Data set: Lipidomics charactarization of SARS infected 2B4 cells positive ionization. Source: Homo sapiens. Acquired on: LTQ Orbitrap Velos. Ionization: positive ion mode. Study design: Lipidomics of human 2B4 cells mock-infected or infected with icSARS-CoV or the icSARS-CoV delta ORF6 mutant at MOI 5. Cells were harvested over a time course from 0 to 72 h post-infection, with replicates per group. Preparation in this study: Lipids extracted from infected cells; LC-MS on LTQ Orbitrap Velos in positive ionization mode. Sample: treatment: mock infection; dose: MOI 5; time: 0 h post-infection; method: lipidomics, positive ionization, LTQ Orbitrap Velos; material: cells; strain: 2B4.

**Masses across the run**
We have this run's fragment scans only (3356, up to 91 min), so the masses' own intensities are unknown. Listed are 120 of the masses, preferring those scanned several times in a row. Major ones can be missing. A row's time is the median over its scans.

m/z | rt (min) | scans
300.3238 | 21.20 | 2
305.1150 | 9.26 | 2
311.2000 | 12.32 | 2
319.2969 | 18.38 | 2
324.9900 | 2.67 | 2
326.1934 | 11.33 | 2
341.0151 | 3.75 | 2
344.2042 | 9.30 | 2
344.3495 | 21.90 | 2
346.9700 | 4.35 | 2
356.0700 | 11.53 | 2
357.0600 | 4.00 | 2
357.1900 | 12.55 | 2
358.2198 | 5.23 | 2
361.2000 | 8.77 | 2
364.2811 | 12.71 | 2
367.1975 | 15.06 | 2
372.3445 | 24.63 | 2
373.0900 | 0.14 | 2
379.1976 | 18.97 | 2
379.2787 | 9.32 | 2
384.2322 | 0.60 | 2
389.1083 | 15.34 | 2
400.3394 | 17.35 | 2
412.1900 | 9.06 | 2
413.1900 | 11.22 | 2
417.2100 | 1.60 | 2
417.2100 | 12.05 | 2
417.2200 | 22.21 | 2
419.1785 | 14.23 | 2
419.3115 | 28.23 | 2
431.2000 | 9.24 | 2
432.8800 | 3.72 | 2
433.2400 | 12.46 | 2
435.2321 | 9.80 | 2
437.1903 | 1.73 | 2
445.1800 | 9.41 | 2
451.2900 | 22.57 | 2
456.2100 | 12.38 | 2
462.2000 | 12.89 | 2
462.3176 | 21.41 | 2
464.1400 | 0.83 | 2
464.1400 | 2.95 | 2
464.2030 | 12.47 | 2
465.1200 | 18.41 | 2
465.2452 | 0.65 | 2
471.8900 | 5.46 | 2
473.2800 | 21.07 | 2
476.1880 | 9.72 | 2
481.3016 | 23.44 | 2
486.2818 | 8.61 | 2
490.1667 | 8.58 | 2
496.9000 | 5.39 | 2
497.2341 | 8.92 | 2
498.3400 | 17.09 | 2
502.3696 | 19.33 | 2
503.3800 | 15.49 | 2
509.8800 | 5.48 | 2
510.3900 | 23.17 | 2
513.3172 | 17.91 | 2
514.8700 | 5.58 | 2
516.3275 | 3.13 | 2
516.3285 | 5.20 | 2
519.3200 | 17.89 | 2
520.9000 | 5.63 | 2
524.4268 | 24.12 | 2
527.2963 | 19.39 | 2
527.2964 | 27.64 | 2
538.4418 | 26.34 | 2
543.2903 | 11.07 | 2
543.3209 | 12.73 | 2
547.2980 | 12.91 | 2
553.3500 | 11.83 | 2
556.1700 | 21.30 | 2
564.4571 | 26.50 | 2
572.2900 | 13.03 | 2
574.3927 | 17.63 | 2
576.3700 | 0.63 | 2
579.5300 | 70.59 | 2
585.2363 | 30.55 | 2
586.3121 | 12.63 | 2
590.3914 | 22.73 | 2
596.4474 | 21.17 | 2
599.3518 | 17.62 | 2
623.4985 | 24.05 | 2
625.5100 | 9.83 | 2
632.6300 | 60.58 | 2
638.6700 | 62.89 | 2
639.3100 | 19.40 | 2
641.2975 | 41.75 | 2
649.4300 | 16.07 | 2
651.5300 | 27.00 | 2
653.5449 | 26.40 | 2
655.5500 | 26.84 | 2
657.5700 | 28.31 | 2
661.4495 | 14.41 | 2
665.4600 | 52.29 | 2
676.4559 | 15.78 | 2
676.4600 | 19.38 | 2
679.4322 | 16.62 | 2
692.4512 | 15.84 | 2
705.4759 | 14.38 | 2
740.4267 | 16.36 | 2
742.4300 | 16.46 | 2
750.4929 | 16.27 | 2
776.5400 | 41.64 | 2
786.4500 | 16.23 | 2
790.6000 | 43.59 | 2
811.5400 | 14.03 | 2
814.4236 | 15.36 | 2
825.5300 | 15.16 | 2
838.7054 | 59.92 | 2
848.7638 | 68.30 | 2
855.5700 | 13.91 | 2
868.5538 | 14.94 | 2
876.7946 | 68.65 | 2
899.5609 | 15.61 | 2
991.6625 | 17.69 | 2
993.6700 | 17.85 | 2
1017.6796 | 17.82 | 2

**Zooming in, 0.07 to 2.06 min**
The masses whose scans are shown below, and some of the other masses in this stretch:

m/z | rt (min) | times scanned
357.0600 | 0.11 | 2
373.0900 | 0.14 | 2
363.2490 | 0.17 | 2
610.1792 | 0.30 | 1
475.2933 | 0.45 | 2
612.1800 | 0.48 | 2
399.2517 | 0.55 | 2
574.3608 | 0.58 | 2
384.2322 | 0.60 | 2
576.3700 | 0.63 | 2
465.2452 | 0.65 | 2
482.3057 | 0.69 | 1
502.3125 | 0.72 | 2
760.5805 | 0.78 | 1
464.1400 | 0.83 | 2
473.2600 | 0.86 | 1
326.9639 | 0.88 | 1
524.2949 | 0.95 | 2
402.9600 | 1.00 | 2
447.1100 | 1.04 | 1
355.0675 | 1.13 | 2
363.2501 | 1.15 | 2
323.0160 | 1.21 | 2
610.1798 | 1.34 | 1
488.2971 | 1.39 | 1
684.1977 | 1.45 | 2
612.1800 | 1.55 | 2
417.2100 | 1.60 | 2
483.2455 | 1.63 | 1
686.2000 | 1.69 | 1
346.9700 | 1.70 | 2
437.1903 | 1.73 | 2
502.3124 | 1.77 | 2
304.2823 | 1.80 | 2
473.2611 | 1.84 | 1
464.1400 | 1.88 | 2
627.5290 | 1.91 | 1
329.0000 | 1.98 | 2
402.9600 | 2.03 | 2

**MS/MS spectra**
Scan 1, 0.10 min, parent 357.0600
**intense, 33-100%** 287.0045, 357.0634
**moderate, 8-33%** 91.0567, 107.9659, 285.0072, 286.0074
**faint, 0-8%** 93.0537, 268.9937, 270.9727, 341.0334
Likely inorganic or metal-containing ion. A better scan would help confirm this. Estimated probability 0.58.

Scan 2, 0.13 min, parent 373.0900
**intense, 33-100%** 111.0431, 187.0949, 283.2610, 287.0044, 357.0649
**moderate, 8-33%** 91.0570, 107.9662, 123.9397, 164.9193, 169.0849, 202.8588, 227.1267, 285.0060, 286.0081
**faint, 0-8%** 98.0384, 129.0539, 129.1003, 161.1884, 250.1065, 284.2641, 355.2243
Fragments with one fitting formula: 169.0849 C9H13O3+, 129.0539 C6H9O3+, 111.0431 C6H7O2+.

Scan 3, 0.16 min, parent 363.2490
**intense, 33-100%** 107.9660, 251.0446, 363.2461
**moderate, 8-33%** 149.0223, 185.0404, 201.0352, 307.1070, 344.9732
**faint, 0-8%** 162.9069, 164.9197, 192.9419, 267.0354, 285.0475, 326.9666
Best ion formula, uncertain: C22H35O4+. A better scan would help confirm this.

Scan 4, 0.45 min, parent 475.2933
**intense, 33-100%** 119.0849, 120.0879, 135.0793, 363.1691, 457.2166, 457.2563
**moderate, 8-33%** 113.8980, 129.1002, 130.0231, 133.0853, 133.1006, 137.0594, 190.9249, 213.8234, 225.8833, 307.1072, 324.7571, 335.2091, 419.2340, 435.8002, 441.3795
Best ion formula, uncertain: C28H44O4P+.

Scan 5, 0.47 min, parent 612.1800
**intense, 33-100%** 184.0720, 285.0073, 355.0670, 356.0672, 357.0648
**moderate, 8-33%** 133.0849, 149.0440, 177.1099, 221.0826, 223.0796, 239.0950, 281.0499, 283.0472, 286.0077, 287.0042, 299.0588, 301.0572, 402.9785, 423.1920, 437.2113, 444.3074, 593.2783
Fragments with one fitting formula: 133.0849 C6H13O3+. Often a marker: 133.0849 (polyethylene glycol unit); isomers are possible.

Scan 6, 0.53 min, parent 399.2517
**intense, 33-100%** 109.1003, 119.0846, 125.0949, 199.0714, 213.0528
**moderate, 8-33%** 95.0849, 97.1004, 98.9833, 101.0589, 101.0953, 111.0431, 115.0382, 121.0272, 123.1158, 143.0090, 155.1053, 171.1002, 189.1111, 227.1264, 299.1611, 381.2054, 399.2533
Fragments with one fitting formula: 171.1002 C9H15O3+, 155.1053 C9H15O2+, 125.0949 C8H13O+, 123.1158 C9H15+, 119.0846 C9H11+, 115.0382 C5H7O3+, 111.0431 C6H7O2+, 109.1003 C8H13+, 101.0953 C6H13O+, 101.0589 C5H9O2+, 97.1004 C7H13+, 95.0849 C7H11+.

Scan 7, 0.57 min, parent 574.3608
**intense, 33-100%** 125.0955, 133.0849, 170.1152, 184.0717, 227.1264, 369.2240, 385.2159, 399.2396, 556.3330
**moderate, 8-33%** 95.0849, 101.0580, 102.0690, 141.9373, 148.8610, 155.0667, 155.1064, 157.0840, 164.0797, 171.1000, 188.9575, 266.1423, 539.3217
Fragments with one fitting formula: 171.1000 C9H15O3+, 133.0849 C6H13O3+, 125.0955 C8H13O+, 95.0849 C7H11+. Often a marker: 133.0849 (polyethylene glycol unit); isomers are possible.

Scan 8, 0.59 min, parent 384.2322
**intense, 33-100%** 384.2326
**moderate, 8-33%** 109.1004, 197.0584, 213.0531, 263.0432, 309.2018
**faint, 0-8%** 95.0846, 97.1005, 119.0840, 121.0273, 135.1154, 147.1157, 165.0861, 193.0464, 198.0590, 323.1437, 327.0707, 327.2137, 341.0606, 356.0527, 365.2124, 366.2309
Losses from the precursor: C2H5NO2 to 309.2018. Fragments with one fitting formula: 147.1157 C11H15+, 135.1154 C10H15+, 119.0840 C9H11+, 109.1004 C8H13+, 97.1005 C7H13+, 95.0846 C7H11+.

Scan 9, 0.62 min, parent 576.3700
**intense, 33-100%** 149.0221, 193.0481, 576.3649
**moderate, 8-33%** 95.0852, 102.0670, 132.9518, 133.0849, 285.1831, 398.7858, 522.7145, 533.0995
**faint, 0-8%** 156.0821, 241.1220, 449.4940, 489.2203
Fragments with one fitting formula: 133.0849 C6H13O3+, 95.0852 C7H11+. Often a marker: 133.0849 (polyethylene glycol unit); isomers are possible.

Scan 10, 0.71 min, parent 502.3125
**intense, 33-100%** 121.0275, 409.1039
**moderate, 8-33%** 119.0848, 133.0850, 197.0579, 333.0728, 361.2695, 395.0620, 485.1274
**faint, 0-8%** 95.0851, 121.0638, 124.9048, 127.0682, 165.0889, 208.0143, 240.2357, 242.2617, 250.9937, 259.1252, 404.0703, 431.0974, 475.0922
Fragments with one fitting formula: 133.0850 C6H13O3+, 121.0638 C8H9O+, 119.0848 C9H11+, 95.0851 C7H11+.

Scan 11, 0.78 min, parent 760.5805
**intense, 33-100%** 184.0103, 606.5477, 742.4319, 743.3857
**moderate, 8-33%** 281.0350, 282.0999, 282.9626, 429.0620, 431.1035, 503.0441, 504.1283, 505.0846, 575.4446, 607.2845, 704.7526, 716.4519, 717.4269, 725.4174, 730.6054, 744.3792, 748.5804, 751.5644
Best ion formula, uncertain: C42H83NO8P+. Some main peaks are unassigned, so the spectrum may be mixed.

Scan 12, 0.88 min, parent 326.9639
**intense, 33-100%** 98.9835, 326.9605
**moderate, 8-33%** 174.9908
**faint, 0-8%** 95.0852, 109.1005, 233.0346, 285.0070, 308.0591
Ranked ion formulas (unconfirmed): C8H9O10P2+ 0.10.

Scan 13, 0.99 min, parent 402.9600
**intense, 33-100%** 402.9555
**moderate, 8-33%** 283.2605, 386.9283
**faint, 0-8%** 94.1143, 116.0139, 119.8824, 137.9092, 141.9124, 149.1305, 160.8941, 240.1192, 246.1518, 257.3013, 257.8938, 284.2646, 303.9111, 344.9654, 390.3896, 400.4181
Likely inorganic or metal-containing ion. A better scan would help confirm this. Estimated probability 0.78.

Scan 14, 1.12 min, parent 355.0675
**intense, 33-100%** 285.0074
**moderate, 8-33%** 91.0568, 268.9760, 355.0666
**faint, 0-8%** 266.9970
Likely siloxane background ion. Estimated probability 0.95.

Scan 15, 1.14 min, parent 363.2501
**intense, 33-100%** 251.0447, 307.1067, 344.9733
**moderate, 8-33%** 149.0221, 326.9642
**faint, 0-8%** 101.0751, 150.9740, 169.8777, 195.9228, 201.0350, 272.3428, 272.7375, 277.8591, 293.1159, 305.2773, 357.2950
Best ion formula, uncertain: C22H35O4+. Some main peaks are unassigned, so the spectrum may be mixed.

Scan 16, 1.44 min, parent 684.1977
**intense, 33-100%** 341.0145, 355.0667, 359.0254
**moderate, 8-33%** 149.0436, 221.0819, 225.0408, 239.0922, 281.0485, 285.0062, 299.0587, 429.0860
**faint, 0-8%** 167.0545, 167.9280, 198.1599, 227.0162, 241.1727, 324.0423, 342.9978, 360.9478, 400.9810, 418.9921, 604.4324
Likely siloxane background ion. Estimated probability 0.95.

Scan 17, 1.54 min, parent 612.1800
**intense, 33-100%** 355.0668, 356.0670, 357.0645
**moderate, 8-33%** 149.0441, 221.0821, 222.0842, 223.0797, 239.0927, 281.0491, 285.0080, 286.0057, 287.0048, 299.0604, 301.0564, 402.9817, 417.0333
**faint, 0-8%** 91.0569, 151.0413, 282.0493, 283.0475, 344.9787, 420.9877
Likely siloxane background ion. A better scan would help confirm this. Estimated probability 0.93.

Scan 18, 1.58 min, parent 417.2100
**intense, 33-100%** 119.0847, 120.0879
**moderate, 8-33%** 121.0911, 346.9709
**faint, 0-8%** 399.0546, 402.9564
Ranked ion formulas (unconfirmed): C21H29N4O5+ 0.12. Fragments with one fitting formula: 119.0847 C9H11+.

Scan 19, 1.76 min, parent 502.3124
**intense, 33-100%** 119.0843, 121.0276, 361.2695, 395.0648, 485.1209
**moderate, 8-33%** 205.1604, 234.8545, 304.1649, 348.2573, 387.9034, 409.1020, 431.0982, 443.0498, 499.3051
Ranked ion formulas (unconfirmed): C29H44NO6+ 0.14. Fragments with one fitting formula: 119.0843 C9H11+.

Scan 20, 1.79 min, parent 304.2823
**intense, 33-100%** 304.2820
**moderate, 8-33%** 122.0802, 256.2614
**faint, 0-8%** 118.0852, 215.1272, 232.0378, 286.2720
[M+H]+ of C17H37NO3; a weak lead is N,N-bis(2-hydroxyethyl)tridecan-1-amine oxide, CCCCCCCCCCCCC[N+]([O-])(CCO)CCO or something close to it. Estimated probability 0.52. Likely class: Organonitrogen compounds.
Peaks: 304.2820 = precursor; 286.2720 = C17H36NO2+ (loss of H2O); 256.2614 = C16H34NO+ (loss of CH4O2); 122.0802 = C4H12NO3+ (loss of C13H26); 118.0852 = C5H12NO2+ (loss of C12H26O)
Structure candidates for C17H37NO3 [M+H]+, most likely first: 0.39 N,N-bis(2-hydroxyethyl)tridecan-1-amine oxide, CCCCCCCCCCCCC[N+]([O-])(CCO)CCO; 0.61 none of these

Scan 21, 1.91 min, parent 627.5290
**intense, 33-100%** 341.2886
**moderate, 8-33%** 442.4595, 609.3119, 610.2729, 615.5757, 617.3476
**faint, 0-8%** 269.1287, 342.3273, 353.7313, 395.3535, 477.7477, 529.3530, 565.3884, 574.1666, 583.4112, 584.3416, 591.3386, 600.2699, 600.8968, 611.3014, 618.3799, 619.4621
Best ion formula, uncertain: C41H71O4+. Some main peaks are unassigned, so the spectrum may be mixed.

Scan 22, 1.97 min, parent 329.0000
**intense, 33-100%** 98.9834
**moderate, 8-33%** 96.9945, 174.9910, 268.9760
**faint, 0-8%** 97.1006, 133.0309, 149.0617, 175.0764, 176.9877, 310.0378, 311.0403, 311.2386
[M+K]+ of C10H14N2O4S2; a weak lead is sultiame, NS(=O)(=O)c1ccc(N2CCCCS2(=O)=O)cc1 or something close to it. Estimated probability 0.50.
Peaks: 176.9877 = C6H6KN2S+ (loss of C4H8O4S); 149.0617 = C6H13O2S+ (loss of C4HKN2O2S); 98.9834 = C2H4KO2+; 97.1006 = C7H13+; 96.9945 = CH5O3S+
Structure candidates for C10H14N2O4S2 [M+K]+, most likely first: 0.43 sultiame, NS(=O)(=O)c1ccc(N2CCCCS2(=O)=O)cc1; 0.57 none of these

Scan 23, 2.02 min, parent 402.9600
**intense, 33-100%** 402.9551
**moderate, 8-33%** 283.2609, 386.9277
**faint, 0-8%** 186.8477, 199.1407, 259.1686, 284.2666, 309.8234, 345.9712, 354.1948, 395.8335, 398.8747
Likely inorganic or metal-containing ion. A better scan would help confirm this. Estimated probability 0.78.

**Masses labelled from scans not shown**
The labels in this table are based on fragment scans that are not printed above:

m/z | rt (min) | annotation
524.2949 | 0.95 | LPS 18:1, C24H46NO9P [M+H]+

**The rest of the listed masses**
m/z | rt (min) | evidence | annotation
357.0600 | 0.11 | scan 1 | probably an inorganic or metal-containing ion
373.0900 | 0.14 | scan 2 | unlabelled
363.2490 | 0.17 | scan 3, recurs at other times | tentatively C22H35O4+ (perhaps background, or a peak's tail)
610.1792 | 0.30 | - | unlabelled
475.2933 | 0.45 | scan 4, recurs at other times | tentatively C28H44O4P+ (perhaps background, or a peak's tail)
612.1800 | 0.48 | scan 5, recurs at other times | unlabelled (perhaps background, or a peak's tail)
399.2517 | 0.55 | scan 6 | unlabelled
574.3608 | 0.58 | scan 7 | unlabelled
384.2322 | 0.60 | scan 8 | unlabelled
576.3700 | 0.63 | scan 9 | unlabelled
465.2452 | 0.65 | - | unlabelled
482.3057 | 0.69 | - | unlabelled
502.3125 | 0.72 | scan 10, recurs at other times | unlabelled (perhaps background, or a peak's tail)
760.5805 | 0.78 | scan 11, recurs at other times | tentatively C42H83NO8P+ (the spectrum may be mixed) (perhaps background, or a peak's tail)
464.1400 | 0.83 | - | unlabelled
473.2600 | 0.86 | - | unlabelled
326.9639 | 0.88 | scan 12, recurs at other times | unlabelled (perhaps background, or a peak's tail)
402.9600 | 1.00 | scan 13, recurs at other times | probably an inorganic or metal-containing ion (perhaps background, or a peak's tail)
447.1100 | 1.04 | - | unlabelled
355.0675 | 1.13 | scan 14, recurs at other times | probably a siloxane background ion (perhaps background, or a peak's tail)
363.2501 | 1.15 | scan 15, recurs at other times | tentatively C22H35O4+ (the spectrum may be mixed) (perhaps background, or a peak's tail)
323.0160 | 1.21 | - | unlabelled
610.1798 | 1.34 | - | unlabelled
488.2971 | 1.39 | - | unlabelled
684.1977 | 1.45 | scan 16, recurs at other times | probably a siloxane background ion (perhaps background, or a peak's tail)
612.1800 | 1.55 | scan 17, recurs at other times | probably a siloxane background ion (perhaps background, or a peak's tail)
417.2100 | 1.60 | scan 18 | unlabelled
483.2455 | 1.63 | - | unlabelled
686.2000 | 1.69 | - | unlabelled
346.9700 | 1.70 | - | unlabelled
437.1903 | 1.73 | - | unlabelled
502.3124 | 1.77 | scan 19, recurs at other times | unlabelled (perhaps background, or a peak's tail)
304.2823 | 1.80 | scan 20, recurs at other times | tentatively N,N-bis(2-hydroxyethyl)tridecan-1-amine oxide or an isomer, C17H37NO3 [M+H]+, usually a lab contaminant (perhaps background, or a peak's tail)
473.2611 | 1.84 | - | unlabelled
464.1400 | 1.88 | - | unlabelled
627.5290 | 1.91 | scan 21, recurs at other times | tentatively C41H71O4+ (the spectrum may be mixed) (perhaps background, or a peak's tail)
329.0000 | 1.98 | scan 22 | tentatively sultiame or an isomer, C10H14N2O4S2 [M+K]+
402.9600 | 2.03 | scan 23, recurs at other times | probably an inorganic or metal-containing ion (perhaps background, or a peak's tail)